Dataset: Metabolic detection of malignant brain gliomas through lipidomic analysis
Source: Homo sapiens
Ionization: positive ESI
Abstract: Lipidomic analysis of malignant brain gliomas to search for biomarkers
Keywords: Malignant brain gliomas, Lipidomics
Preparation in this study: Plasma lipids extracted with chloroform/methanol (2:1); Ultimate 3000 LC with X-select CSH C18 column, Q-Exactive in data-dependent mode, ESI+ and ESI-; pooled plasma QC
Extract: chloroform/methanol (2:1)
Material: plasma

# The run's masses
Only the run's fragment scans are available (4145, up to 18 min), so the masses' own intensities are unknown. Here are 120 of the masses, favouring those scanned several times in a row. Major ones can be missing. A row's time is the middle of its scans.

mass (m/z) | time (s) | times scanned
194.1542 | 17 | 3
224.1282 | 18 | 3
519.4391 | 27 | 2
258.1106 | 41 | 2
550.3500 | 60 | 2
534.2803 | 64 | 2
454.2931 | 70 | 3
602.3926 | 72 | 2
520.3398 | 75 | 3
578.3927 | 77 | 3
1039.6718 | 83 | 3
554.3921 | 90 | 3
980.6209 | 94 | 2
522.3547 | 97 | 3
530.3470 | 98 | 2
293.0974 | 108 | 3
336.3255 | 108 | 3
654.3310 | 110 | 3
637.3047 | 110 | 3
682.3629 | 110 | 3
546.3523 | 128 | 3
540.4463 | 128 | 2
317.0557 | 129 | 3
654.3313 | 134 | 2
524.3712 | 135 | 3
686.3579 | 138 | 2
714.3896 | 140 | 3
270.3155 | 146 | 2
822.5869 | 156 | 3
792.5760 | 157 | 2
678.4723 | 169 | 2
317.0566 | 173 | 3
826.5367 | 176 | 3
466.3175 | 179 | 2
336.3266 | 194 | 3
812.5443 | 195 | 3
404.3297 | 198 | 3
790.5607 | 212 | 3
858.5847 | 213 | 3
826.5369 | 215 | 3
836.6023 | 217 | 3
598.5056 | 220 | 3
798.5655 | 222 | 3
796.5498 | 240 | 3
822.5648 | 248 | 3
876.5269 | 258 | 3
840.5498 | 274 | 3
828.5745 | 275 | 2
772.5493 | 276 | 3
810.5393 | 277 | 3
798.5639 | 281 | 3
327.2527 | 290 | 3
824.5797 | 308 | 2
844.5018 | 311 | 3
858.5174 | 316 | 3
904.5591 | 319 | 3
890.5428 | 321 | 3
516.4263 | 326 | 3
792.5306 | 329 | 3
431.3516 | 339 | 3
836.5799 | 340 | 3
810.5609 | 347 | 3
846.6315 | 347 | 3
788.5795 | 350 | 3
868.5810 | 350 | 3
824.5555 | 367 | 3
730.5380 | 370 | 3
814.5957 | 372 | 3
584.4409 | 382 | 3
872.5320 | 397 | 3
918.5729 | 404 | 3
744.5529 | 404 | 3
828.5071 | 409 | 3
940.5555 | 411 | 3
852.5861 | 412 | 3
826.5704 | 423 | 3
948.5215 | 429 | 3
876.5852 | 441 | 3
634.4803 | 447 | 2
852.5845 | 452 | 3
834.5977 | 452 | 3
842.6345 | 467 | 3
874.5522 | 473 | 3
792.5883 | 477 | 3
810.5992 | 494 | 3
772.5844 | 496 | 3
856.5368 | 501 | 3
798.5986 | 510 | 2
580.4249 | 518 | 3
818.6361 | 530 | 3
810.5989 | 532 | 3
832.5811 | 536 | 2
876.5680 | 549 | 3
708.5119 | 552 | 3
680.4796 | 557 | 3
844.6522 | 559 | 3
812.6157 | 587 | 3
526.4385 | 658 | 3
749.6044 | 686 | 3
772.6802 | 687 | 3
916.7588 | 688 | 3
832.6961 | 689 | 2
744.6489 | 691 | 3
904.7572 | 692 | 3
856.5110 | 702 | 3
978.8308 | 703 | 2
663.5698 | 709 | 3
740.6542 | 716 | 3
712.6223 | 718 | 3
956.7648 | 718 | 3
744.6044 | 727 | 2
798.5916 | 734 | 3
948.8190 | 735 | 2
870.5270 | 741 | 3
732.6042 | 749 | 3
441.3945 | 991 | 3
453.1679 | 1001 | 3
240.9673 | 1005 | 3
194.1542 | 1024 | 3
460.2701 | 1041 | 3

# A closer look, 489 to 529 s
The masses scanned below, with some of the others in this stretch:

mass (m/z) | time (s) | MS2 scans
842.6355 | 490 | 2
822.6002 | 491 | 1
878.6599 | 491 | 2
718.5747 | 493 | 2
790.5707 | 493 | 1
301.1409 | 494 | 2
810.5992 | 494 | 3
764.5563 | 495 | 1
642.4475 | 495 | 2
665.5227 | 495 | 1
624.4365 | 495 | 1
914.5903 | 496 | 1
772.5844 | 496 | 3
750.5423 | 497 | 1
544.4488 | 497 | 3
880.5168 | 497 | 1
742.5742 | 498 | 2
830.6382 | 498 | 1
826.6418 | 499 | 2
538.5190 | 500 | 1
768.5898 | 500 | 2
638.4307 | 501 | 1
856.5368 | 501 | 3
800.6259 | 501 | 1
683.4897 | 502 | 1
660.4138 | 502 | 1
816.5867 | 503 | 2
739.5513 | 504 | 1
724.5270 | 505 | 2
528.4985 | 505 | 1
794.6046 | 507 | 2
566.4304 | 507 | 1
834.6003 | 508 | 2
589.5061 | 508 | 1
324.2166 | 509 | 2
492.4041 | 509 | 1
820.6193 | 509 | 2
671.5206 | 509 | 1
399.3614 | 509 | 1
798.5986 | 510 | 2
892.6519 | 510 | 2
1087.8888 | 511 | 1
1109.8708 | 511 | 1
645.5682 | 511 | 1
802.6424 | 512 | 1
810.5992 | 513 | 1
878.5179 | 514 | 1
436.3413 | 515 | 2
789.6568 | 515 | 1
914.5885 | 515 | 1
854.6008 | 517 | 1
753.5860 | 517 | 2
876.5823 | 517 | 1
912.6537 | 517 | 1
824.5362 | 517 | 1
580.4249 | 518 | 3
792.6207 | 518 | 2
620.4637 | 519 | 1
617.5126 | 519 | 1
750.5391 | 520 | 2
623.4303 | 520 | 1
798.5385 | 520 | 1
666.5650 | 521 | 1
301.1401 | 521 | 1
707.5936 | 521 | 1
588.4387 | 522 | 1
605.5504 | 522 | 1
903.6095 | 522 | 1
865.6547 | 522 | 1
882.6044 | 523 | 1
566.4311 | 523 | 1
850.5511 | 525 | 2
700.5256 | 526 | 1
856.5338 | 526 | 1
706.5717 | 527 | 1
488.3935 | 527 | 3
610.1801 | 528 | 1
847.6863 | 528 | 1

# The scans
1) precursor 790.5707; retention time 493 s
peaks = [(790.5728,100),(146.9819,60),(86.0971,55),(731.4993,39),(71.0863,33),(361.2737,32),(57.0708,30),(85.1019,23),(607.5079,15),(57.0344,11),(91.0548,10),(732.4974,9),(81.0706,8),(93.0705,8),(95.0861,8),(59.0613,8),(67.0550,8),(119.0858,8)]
Tentatively the lipid PC O-36:4 (C44H82NO7P, [M+Na]+).
Peak assignments: 790.5728 = precursor; 732.4974 = C40H72NNaO7P+; 731.4993 = C41H73NaO7P+; 146.9819 = C2H5NaO4P+; 119.0858 = C9H11+; 95.0861 = C7H11+; 93.0705 = C7H9+; 91.0548 = C7H7+; 86.0971 = C5H12N+; 85.1019 = C6H13+; 81.0706 = C6H9+; 71.0863 = C5H11+; 67.0550 = C5H7+; 57.0708 = C4H9+; 57.0344 = C3H5O+

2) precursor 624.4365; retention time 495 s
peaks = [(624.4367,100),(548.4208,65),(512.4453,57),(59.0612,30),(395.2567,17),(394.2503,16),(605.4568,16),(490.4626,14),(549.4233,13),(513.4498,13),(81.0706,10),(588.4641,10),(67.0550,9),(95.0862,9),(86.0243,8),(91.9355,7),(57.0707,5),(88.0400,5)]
Tentative composition C34H64ClNNaO5+.
Peak assignments: 624.4367 = precursor; 588.4641 = C34H63NNaO5+; 548.4208 = C32H60ClNNaO2+; 395.2567 = C20H40ClO5+; 394.2503 = C21H38ClNNaO2+; 95.0862 = C7H11+; 88.0400 = C3H6NO2+; 86.0243 = C3H4NO2+; 81.0706 = C6H9+; 67.0550 = C5H7+; 57.0707 = C4H9+

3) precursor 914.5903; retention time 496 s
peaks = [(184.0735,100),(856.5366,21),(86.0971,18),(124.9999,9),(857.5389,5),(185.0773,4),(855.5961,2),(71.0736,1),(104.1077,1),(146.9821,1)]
Tentatively the lipid PC 44:10;O2 (C52H84NO10P, [M+H]+).
Peak assignments: 124.9999 = C2H6O4P+; 86.0971 = C5H12N+

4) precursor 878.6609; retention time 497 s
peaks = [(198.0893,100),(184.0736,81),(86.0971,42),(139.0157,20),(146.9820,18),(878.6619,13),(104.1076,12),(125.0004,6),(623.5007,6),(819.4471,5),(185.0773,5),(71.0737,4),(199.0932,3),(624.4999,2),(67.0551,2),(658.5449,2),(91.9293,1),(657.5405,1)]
C51H93NO8P+; most likely C51H92NO8P as [M+H]+. No structure assigned.
Peak assignments: 878.6619 = precursor; 623.5007 = C34H72O7P+; 198.0893 = C6H17NO4P+; 139.0157 = C3H8O4P+; 125.0004 = C2H6O4P+; 104.1076 = C5H14NO+; 86.0971 = C5H12N+

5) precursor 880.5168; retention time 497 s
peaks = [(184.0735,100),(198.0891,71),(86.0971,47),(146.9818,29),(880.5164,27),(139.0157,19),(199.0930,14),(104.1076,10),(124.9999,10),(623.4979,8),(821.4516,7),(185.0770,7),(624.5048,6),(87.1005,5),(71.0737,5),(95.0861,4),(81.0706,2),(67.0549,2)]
Small ions: 104.1076 C5H14NO+, 86.0971 C5H12N+. Formula: undetermined. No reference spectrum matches.

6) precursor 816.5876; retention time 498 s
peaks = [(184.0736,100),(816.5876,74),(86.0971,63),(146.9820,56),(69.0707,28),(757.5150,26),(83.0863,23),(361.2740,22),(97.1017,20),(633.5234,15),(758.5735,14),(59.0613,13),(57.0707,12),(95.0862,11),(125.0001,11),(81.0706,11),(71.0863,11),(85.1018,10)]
Tentative composition C46H84NNaO7P+.
Peak assignments: 816.5876 = precursor; 757.5150 = C43H75NaO7P+; 146.9820 = C2H5NaO4P+; 97.1017 = C7H13+; 95.0862 = C7H11+; 86.0971 = C5H12N+; 85.1018 = C6H13+; 83.0863 = C6H11+; 81.0706 = C6H9+; 71.0863 = C5H11+; 69.0707 = C5H9+; 57.0707 = C4H9+

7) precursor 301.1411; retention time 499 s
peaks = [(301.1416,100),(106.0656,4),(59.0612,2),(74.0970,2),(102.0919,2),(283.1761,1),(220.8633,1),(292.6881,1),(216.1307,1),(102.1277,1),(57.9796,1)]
Small ions: 106.0656 C7H8N+, 102.1277 C6H16N+, 74.0970 C4H12N+, 59.0612 C2H7N2+. Formula: undetermined. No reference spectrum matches.

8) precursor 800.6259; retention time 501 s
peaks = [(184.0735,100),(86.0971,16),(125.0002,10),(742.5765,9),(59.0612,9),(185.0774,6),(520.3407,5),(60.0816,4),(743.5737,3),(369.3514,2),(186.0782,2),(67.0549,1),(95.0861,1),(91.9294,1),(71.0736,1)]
Small ions: 86.0971 C5H12N+, 59.0612 C2H7N2+. Formula: undetermined. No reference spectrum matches.

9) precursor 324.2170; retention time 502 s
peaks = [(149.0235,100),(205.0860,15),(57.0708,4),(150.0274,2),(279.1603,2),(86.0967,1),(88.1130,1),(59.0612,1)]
Tentatively 2-O-(3-methylbutyl) 1-O-pentyl benzene-1,2-dicarboxylate, CCCCCOC(=O)c1ccccc1C(=O)OCCC(C)C or a related isomer (C18H26O4, [M+NH4]+).
Peak assignments: 149.0235 = C8H5O3+; 57.0708 = C4H9+

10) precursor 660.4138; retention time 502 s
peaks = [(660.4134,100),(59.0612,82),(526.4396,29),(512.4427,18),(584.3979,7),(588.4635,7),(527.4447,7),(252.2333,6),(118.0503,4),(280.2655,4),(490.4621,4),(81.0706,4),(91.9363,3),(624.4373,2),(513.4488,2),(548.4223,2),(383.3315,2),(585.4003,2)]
Small ions: 118.0503 C4H8NO3+, 59.0612 C2H7N2+. Formula: undetermined. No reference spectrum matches.

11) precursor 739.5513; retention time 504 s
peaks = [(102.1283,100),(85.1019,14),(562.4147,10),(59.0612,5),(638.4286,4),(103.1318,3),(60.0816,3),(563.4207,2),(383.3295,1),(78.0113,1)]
Small ions: 102.1283 C6H16N+, 85.1019 C6H13+, 59.0612 C2H7N2+. Formula: undetermined. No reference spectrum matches.

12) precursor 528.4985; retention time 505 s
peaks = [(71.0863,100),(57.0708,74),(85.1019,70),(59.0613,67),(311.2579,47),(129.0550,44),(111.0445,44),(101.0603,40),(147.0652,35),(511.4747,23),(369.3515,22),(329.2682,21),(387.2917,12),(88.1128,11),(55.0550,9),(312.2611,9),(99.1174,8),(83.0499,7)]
C32H66NO4+; most likely C32H62O4 as [M+NH4]+. No structure assigned.
Peak assignments: 511.4747 = C32H63O4+; 329.2682 = C19H37O4+; 147.0652 = C6H11O4+; 129.0550 = C6H9O3+; 111.0445 = C6H7O2+; 101.0603 = C5H9O2+; 99.1174 = C7H15+; 85.1019 = C6H13+; 83.0499 = C5H7O+; 71.0863 = C5H11+; 57.0708 = C4H9+; 55.0550 = C4H7+
Candidates for C32H62O4 [M+NH4]+, with the chance of each: bis(11-methyldodecyl) hexanedioate, CC(C)CCCCCCCCCCOC(=O)CCCCC(=O)OCCCCCCCCCCC(C)C: 0.16; ditridecyl hexanedioate, CCCCCCCCCCCCCOC(=O)CCCCC(=O)OCCCCCCCCCCCCC: 0.12; other: 0.72

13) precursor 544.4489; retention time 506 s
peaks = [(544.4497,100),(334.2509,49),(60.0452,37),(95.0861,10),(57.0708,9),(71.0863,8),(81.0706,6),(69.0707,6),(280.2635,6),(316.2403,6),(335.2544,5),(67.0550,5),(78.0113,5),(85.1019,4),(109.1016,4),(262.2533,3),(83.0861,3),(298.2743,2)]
Ranked ion formulas (unconfirmed): C31H63NO4P+, score 0.79. Top candidate: [M+H]+ of C31H62NO4P. Under C31H63NO4P+: fragment formulas: 334.2509 C17H37NO3P+, 280.2635 C18H34NO+, 262.2533 C18H32N+, 109.1016 C8H13+, 95.0861 C7H11+, 85.1019 C6H13+, 83.0861 C6H11+, 81.0706 C6H9+, 71.0863 C5H11+, 69.0707 C5H9+, 67.0550 C5H7+, 60.0452 C2H6NO+, 57.0708 C4H9+. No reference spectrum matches.

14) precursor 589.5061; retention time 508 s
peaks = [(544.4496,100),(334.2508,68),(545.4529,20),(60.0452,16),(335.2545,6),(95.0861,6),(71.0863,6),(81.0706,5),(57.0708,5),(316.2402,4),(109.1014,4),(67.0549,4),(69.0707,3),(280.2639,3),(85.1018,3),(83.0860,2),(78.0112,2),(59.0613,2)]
Mass differences fit C2H7N to 544.4496. Small ions: 95.0861 C7H11+, 81.0706 C6H9+, 71.0863 C5H11+, 60.0452 C2H6NO+. Formula: undetermined. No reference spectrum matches.

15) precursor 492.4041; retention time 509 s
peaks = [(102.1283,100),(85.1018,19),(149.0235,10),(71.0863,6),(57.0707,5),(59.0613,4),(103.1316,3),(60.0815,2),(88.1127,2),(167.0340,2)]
Tentative composition C30H54NO4+.
Peak assignments: 149.0235 = C8H5O3+; 85.1018 = C6H13+; 71.0863 = C5H11+; 57.0707 = C4H9+

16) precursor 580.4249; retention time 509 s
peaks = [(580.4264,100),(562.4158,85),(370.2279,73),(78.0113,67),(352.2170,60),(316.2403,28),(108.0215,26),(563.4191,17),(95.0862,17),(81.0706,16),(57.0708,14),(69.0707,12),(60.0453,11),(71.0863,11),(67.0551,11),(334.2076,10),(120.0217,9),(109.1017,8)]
Mass differences fit H2O to 562.4158. Small ions: 109.1017 C8H13+, 95.0862 C7H11+, 81.0706 C6H9+, 71.0863 C5H11+, 69.0707 C5H9+, 67.0551 C5H7+, 60.0453 C2H6NO+, 57.0708 C4H9+. Ranked ion formulas (unconfirmed): C30H64NO5P2+, score 0.23. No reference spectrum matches.

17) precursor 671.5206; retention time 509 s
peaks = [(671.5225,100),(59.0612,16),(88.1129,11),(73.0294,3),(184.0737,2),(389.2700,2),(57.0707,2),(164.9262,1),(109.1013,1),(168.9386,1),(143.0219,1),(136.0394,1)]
Tentative composition C40H72NaO6+. This ion alone may not settle the call.

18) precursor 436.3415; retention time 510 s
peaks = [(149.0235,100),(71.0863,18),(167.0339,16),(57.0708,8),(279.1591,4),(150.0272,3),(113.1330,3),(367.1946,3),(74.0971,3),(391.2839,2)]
C26H46NO4+; most likely C26H42O4 as [M+NH4]+. No structure assigned.
Peak assignments: 279.1591 = C16H23O4+; 167.0339 = C8H7O4+; 149.0235 = C8H5O3+; 71.0863 = C5H11+; 57.0708 = C4H9+
Candidates for C26H42O4 [M+NH4]+, with the chance of each: Dinonyl phthalate, CCCCCCCCCOC(=O)c1ccccc1C(=O)OCCCCCCCCC: 0.11; Octyl decyl phthalate, CCCCCCCCCCOC(=O)c1ccccc1C(=O)OCCCCCCCC: 0.05; 1-O-heptyl 2-O-undecyl benzene-1,2-dicarboxylate, CCCCCCCCCCCOC(=O)c1ccccc1C(=O)OCCCCCCC: 0.04; bis(2-ethylheptyl) benzene-1,2-dicarboxylate, CCCCCC(CC)COC(=O)c1ccccc1C(=O)OCC(CC)CCCCC: 0.03; other: 0.77

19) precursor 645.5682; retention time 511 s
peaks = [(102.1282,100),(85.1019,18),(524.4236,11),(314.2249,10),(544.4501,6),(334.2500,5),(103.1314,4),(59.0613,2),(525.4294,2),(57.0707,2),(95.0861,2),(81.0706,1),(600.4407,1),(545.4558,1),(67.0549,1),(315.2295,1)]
Small ions: 102.1282 C6H16N+, 85.1019 C6H13+. Formula: undetermined. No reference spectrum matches.

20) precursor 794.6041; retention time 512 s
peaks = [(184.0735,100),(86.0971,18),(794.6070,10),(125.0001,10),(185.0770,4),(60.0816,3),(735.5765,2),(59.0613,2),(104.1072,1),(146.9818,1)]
Lipid: PC O-38:5 (C46H84NO7P, [M+H]+).
Peak assignments: 794.6070 = precursor; 125.0001 = C2H6O4P+; 86.0971 = C5H12N+

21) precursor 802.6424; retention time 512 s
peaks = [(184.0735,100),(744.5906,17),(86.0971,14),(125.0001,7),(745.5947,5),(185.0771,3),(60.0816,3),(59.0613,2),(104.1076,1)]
Tentatively the lipid SM 39:3;O3 (C44H85N2O7P, [M+NH4]+).
Peak assignments: 744.5906 = C42H83NO7P+; 125.0001 = C2H6O4P+; 86.0971 = C5H12N+

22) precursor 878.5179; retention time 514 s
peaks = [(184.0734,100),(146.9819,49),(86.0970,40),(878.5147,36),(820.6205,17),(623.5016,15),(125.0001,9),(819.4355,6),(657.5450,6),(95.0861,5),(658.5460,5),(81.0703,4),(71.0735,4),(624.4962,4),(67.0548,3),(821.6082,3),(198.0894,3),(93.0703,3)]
Small ions: 95.0861 C7H11+, 86.0970 C5H12N+. Formula: undetermined. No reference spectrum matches.

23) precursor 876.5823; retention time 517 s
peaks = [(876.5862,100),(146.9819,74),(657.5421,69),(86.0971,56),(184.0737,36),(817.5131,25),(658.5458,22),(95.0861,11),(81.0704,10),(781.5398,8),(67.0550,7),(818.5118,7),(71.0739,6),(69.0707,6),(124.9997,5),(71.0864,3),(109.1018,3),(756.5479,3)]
Mass differences fit C3H9N to 817.5131. Small ions: 95.0861 C7H11+, 86.0971 C5H12N+, 81.0704 C6H9+, 69.0707 C5H9+, 67.0550 C5H7+. Formula: undetermined. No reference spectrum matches.

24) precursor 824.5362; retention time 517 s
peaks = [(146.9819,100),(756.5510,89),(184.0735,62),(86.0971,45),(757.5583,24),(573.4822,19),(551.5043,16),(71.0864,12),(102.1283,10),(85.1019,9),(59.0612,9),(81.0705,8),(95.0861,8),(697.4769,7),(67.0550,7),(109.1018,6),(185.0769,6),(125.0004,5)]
Small ions: 109.1018 C8H13+, 102.1283 C6H16N+, 95.0861 C7H11+, 86.0971 C5H12N+, 85.1019 C6H13+, 81.0705 C6H9+, 71.0864 C5H11+, 67.0550 C5H7+, 59.0612 C2H7N2+. Formula: undetermined. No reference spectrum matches.

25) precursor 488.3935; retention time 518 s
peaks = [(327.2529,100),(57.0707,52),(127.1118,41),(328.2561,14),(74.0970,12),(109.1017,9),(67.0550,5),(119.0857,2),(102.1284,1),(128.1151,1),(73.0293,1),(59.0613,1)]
Tentative composition C27H54NO6+.
Peak assignments: 327.2529 = C19H35O4+; 127.1118 = C8H15O+; 109.1017 = C8H13+; 67.0550 = C5H7+; 57.0707 = C4H9+

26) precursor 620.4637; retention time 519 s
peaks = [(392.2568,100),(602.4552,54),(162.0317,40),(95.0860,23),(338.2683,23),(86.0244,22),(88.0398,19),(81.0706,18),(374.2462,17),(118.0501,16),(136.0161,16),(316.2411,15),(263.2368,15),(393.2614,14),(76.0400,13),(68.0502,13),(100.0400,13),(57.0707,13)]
Mass differences fit H2O to 602.4552. Ranked ion formulas (unconfirmed): C33H67NO7P+, score 0.89. Top candidate: [M+H]+ of C33H66NO7P. Under C33H67NO7P+: assigned ions: 602.4552 C33H65NO6P+, 392.2568 C19H39NO5P+, 374.2462 C19H37NO4P+, 338.2683 C20H36NO3+, 263.2368 C18H31O+, 162.0317 C5H9NO3P+, 136.0161 C3H7NO3P+, 118.0501 C4H8NO3+, 100.0400 C4H6NO2+, 95.0860 C7H11+, 88.0398 C3H6NO2+, 86.0244 C3H4NO2+, 81.0706 C6H9+, 76.0400 C2H6NO2+, 68.0502 C4H6N+, 57.0707 C4H9+. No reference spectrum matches.

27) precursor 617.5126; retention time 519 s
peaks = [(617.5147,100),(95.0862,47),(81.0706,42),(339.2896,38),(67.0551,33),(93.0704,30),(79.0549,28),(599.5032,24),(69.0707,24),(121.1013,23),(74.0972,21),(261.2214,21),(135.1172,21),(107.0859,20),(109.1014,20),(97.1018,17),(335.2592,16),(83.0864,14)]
Tentative composition C39H69O5+.
Peak assignments: 617.5147 = precursor; 599.5032 = C39H67O4+; 339.2896 = C21H39O3+; 335.2592 = C21H35O3+; 261.2214 = C18H29O+; 135.1172 = C10H15+; 121.1013 = C9H13+; 109.1014 = C8H13+; 107.0859 = C8H11+; 97.1018 = C7H13+; 95.0862 = C7H11+; 93.0704 = C7H9+; 83.0864 = C6H11+; 81.0706 = C6H9+; 79.0549 = C6H7+; 69.0707 = C5H9+; 67.0551 = C5H7+

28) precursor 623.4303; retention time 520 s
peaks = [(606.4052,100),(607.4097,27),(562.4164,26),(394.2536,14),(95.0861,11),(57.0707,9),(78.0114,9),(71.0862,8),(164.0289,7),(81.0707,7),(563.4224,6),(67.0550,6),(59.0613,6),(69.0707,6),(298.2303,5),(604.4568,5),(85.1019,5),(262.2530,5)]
Mass differences fit NH3 to 606.4052. Small ions: 95.0861 C7H11+, 81.0707 C6H9+, 71.0862 C5H11+, 69.0707 C5H9+, 67.0550 C5H7+, 59.0613 C2H7N2+, 57.0707 C4H9+. Formula: undetermined. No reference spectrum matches.

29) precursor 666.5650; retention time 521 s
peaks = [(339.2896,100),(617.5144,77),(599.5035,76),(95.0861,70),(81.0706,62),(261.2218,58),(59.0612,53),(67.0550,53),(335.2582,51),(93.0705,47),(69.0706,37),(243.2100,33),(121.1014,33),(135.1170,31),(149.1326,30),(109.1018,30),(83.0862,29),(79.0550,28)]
Tentative composition C40H76NO6+.
Peak assignments: 617.5144 = C39H69O5+; 599.5035 = C39H67O4+; 339.2896 = C21H39O3+; 335.2582 = C21H35O3+; 261.2218 = C18H29O+; 149.1326 = C11H17+; 135.1170 = C10H15+; 121.1014 = C9H13+; 109.1018 = C8H13+; 95.0861 = C7H11+; 93.0705 = C7H9+; 83.0862 = C6H11+; 81.0706 = C6H9+; 79.0550 = C6H7+; 69.0706 = C5H9+; 67.0550 = C5H7+

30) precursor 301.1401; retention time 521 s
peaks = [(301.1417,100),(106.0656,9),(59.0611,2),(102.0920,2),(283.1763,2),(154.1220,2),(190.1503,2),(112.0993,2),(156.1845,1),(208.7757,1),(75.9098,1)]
Tentative composition C16H22NaO4+. Possibly formed in the source.

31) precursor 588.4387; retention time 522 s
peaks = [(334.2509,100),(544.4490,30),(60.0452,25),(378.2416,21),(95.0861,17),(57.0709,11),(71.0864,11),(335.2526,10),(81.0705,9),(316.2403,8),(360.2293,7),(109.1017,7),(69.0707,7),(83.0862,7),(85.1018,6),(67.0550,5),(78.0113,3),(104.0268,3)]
Mass differences fit CO2 to 544.4490. Ranked ion formulas (unconfirmed): C32H63NO6P+, score 0.60. Under C32H63NO6P+: fragments: 544.4490 C31H63NO4P+, 378.2416 C18H37NO5P+, 360.2293 C18H35NO4P+, 334.2509 C17H37NO3P+, 109.1017 C8H13+, 95.0861 C7H11+, 85.1018 C6H13+, 83.0862 C6H11+, 81.0705 C6H9+, 71.0864 C5H11+, 69.0707 C5H9+, 67.0550 C5H7+, 60.0452 C2H6NO+, 57.0709 C4H9+. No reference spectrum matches.

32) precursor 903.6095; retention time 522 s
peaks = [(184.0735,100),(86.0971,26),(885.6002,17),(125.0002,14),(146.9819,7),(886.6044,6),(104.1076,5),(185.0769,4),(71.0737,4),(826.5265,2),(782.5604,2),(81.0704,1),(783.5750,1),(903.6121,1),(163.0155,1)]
Mass differences fit H2O to 885.6002. Small ions: 86.0971 C5H12N+. Formula: undetermined. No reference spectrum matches.

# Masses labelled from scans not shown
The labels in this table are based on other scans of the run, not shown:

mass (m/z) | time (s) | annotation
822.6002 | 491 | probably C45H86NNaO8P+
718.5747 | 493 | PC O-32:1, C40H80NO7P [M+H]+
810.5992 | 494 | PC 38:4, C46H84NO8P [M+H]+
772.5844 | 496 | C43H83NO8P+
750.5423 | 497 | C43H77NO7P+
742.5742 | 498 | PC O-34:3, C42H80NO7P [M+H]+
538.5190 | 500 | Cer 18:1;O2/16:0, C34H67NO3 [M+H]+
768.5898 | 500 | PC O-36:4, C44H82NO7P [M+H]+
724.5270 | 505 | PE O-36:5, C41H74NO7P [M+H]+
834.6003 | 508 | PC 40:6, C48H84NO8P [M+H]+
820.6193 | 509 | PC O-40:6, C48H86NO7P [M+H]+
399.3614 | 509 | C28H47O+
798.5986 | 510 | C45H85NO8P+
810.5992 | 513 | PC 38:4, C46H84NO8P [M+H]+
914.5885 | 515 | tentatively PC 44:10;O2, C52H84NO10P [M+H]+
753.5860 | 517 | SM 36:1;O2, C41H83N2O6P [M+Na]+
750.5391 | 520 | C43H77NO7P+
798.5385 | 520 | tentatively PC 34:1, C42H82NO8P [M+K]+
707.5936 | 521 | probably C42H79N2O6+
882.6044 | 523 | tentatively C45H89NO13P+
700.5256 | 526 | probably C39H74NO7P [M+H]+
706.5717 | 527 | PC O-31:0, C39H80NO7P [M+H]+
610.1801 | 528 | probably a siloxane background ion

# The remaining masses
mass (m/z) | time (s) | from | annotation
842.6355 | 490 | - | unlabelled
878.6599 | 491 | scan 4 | probably C51H92NO8P [M+H]+
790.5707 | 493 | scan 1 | tentatively PC O-36:4, C44H82NO7P [M+Na]+
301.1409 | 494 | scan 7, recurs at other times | unlabelled (perhaps background, or a peak's tail)
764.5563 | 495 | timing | probably [M+Na]+ of the molecule that gives 742.5742 (PC O-34:3)
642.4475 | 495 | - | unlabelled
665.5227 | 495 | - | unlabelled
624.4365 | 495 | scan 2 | tentatively C34H64ClNNaO5+
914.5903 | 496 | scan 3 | tentatively PC 44:10;O2, C52H84NO10P [M+H]+
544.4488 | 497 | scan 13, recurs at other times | unlabelled (perhaps background, or a peak's tail)
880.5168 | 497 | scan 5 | unlabelled
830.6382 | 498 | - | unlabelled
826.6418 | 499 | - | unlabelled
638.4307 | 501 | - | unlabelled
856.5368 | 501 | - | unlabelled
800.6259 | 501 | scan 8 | unlabelled
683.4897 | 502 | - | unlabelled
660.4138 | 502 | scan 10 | unlabelled
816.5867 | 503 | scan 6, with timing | probably [M+Na]+ of the molecule that gives 794.6046 (PC O-38:5)
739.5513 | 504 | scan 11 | unlabelled
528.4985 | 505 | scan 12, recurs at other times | probably C32H62O4 [M+NH4]+ (perhaps background, or a peak's tail)
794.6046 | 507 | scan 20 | PC O-38:5, C46H84NO7P [M+H]+
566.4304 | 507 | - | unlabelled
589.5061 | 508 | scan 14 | unlabelled
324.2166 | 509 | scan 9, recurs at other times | tentatively 2-O-(3-methylbutyl) 1-O-pentyl benzene-1,2-dicarboxylate or an isomer, C18H26O4 [M+NH4]+, usually a lab contaminant (perhaps background, or a peak's tail)
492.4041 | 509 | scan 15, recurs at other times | tentatively C30H54NO4+ (perhaps background, or a peak's tail)
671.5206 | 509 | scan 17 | tentatively C40H72NaO6+
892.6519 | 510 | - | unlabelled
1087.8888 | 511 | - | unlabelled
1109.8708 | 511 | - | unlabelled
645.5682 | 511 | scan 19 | unlabelled
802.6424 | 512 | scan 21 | tentatively SM 39:3;O3, C44H85N2O7P [M+NH4]+
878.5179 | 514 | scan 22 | unlabelled
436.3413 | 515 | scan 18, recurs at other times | probably C26H42O4 [M+NH4]+ (perhaps background, or a peak's tail)
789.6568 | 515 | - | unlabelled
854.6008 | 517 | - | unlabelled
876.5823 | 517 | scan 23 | unlabelled
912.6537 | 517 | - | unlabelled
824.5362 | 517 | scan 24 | unlabelled
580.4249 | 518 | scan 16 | unlabelled
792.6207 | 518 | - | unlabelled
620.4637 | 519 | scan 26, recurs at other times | unlabelled (perhaps background, or a peak's tail)
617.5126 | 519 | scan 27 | tentatively C39H69O5+
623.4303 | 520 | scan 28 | unlabelled
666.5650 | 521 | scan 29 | tentatively C40H76NO6+
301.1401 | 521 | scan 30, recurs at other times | tentatively C16H22NaO4+ (perhaps background, or a peak's tail)
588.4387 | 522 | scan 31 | unlabelled
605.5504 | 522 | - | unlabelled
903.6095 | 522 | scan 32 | unlabelled
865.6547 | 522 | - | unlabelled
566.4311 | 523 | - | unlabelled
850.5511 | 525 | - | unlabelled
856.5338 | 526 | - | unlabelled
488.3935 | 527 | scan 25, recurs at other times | tentatively C27H54NO6+ (perhaps background, or a peak's tail)
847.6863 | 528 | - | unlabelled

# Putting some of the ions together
- At 498 s, 2 masses probably come from one molecule, PC O-34:3 (C42H80NO7P): 742.5742 [M+H]+ and 764.5563 [M+Na]+.
- At 507 s, 2 masses probably come from one molecule, PC O-38:5 (C46H84NO7P): 794.6046 [M+H]+ and 816.5867 [M+Na]+.